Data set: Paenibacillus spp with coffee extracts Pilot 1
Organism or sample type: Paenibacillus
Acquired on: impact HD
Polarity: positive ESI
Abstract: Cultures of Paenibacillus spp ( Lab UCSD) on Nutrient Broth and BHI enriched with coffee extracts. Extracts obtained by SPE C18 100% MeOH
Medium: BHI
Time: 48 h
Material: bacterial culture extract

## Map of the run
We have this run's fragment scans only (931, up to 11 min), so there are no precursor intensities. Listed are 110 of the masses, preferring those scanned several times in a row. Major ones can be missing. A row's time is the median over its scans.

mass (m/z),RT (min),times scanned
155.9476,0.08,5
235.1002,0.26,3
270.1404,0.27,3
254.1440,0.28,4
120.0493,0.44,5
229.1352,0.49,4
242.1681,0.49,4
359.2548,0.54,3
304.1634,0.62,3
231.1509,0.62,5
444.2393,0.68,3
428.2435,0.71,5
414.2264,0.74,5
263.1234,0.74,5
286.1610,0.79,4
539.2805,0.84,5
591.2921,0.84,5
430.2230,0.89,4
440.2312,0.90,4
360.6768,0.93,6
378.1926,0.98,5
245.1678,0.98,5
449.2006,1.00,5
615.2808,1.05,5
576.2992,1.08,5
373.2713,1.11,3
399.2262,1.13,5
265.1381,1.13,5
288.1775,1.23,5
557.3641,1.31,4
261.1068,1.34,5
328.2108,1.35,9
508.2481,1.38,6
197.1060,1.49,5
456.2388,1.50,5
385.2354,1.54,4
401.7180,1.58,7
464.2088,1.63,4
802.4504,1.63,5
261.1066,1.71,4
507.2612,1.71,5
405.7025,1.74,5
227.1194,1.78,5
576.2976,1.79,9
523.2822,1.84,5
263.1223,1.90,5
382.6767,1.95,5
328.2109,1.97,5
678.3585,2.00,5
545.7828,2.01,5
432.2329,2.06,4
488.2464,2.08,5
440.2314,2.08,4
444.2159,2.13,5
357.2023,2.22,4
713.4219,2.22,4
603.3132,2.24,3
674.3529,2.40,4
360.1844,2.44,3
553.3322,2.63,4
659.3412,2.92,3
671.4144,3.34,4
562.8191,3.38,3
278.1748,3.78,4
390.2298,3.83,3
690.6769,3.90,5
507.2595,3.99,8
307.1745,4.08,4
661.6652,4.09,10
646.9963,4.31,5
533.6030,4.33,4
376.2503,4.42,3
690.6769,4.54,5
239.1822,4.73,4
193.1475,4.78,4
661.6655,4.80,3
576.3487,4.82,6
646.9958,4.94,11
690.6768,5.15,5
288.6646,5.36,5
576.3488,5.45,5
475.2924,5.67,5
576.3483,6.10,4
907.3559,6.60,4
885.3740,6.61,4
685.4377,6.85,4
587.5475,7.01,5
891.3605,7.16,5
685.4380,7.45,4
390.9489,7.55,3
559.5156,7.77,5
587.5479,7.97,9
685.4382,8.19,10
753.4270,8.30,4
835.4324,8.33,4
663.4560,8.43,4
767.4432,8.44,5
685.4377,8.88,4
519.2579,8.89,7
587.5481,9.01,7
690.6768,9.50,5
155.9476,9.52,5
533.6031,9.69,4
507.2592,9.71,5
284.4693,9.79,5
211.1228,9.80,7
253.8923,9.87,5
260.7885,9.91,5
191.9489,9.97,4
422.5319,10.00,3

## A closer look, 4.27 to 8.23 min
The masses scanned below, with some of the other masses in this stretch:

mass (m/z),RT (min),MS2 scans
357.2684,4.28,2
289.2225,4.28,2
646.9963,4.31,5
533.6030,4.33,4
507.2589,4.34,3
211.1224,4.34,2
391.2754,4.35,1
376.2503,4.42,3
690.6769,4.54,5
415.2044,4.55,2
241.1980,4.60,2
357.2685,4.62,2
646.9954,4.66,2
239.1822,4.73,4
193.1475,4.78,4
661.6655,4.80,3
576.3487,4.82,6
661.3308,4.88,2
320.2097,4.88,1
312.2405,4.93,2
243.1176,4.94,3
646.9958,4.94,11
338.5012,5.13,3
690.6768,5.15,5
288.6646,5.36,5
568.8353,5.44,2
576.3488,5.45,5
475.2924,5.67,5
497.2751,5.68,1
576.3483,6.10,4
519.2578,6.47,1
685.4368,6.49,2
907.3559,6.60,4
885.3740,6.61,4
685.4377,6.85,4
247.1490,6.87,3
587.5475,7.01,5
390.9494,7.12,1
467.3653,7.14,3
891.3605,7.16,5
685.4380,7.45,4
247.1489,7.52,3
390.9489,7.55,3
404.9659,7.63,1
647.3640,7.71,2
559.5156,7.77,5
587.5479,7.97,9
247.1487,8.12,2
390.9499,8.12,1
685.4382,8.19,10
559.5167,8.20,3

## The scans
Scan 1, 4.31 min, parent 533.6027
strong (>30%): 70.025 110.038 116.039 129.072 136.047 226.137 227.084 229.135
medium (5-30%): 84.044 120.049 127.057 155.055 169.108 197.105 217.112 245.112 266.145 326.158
Small ions: 169.108 C7H13N4O+, 84.044 C4H6NO+. Commonly read as 84.044 (glutamate or glutamine fragment), though other structures fit. No confident formula. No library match.

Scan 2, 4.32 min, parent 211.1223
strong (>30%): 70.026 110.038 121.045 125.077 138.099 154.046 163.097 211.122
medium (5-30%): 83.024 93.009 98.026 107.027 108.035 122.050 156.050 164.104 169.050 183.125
No confident formula. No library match.

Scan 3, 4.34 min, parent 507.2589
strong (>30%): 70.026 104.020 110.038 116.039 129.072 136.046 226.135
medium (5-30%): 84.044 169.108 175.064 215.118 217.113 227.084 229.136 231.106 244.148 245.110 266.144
Small ions: 169.108 C7H13N4O+, 84.044 C4H6NO+. Commonly read as 84.044 (glutamate or glutamine fragment), though other structures fit. No confident formula. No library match.

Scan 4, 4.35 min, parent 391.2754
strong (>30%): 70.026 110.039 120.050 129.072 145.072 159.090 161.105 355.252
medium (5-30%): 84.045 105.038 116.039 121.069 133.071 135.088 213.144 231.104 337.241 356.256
Neutral losses: 2 H2O to 355.252. Small ions: 84.045 C4H6NO+. Commonly read as 84.045 (glutamate or glutamine fragment), though other structures fit. No confident formula. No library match.

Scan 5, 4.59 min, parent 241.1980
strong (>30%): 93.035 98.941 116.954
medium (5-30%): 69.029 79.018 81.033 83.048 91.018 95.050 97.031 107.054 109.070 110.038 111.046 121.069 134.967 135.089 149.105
No confident formula. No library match.

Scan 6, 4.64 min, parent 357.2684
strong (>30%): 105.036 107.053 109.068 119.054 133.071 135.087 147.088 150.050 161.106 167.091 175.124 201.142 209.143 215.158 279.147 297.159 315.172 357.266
No confident formula. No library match.

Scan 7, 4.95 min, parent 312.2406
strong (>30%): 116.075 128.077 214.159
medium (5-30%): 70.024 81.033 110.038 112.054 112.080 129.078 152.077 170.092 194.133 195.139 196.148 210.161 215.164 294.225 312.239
No confident formula. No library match.

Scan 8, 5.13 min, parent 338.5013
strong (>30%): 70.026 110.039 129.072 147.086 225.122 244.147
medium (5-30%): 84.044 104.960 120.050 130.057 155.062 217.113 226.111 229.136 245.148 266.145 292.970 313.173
Small ions: 84.044 C4H6NO+. Commonly read as 84.044 (glutamate or glutamine fragment), though other structures fit. No confident formula. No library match.

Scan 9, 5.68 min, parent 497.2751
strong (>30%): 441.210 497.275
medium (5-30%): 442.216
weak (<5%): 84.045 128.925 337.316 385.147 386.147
Neutral losses: C4H8 to 441.210. Small ions: 84.045 C4H6NO+. No confident formula. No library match.

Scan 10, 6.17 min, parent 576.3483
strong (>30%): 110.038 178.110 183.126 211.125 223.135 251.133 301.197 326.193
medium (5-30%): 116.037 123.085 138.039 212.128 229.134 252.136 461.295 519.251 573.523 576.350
Ranked ion formulas (unconfirmed): C31H50N3O5S+, score 0.10. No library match.

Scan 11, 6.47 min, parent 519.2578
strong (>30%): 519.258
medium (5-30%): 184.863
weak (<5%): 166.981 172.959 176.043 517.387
Ion formula probably C27H34F3N4O3+. A better scan would help confirm this.

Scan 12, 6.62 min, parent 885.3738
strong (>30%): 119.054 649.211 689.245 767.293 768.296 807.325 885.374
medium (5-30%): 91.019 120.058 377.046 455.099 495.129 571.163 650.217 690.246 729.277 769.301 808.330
Neutral losses: C6H6 to 807.325. Ion formula probably C42H61O20+. Another ion of the same compound would help confirm this.

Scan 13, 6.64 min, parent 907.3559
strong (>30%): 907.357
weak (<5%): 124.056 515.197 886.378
Ion formula probably C42H60NaO20+. A better scan would help confirm this.

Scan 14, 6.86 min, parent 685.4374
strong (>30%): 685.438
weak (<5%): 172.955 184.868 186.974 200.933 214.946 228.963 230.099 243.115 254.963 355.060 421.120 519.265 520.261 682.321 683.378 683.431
Ion formula probably C42H63NaO4P+. Another ion of the same compound would help confirm this.

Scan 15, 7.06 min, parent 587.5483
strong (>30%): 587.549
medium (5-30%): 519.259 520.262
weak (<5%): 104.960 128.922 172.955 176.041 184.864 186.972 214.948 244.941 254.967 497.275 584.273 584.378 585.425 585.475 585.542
Reads as inorganic or metal-containing ion. A better scan would help confirm this. Confidence 0.78.

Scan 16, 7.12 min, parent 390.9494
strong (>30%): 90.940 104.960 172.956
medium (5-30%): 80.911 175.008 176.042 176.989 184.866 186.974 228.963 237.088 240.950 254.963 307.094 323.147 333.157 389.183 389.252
Reads as inorganic or metal-containing ion. Confidence 0.80.

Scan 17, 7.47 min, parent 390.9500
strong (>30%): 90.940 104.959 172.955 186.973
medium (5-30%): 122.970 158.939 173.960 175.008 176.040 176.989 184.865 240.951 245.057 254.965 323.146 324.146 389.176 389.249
Reads as inorganic or metal-containing ion. Confidence 0.80.

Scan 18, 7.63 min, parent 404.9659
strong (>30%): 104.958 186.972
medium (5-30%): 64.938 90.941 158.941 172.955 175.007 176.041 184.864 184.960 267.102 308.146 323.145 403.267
Reads as inorganic or metal-containing ion. Confidence 0.80.

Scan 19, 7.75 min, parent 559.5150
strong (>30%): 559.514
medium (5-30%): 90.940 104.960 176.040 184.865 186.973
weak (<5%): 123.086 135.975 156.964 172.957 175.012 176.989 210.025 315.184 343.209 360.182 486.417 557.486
Reads as inorganic or metal-containing ion. A better scan would help confirm this. Confidence 0.78.

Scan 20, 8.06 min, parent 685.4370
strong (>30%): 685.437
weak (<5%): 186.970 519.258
Ion formula probably C42H63NaO4P+. Another ion of the same compound would help confirm this.

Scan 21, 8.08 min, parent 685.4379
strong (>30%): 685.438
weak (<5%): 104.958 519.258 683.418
Ion formula probably C42H63NaO4P+. Another ion of the same compound would help confirm this.

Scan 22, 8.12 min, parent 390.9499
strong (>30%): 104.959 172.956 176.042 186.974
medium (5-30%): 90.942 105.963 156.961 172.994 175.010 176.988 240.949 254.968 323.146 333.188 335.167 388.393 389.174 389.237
Reads as inorganic or metal-containing ion. Confidence 0.80.

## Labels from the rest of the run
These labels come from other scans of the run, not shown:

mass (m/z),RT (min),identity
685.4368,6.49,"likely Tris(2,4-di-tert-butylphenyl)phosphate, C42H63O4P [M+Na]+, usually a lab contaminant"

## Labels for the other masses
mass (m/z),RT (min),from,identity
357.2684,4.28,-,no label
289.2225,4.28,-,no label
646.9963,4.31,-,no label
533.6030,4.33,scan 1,no label
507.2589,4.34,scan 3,no label
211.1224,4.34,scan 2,no label
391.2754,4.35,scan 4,no label
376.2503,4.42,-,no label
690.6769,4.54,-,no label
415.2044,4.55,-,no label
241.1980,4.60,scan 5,no label
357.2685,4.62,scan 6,no label
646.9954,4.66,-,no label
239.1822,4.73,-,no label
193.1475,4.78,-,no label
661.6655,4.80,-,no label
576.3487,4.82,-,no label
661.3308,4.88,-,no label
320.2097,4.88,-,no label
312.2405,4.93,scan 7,no label
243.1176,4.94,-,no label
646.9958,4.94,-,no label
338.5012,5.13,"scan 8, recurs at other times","no label (perhaps background, or a peak's tail)"
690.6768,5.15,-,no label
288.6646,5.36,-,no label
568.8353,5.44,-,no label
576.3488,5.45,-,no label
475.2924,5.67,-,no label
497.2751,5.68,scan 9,no label
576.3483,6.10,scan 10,no label
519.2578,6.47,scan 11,tentatively C27H34F3N4O3+
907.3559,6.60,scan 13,tentatively C42H60NaO20+
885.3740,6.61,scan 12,tentatively C42H61O20+
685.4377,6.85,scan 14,tentatively C42H63NaO4P+
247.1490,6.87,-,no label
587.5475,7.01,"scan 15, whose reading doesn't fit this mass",no label
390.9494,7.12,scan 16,probably an inorganic or metal-containing ion
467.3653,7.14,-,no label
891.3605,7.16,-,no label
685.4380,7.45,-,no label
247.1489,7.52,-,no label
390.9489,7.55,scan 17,probably an inorganic or metal-containing ion
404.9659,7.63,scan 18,probably an inorganic or metal-containing ion
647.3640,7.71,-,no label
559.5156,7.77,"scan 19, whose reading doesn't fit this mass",no label
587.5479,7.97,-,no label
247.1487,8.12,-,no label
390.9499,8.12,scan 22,probably an inorganic or metal-containing ion
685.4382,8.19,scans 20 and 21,tentatively C42H63NaO4P+
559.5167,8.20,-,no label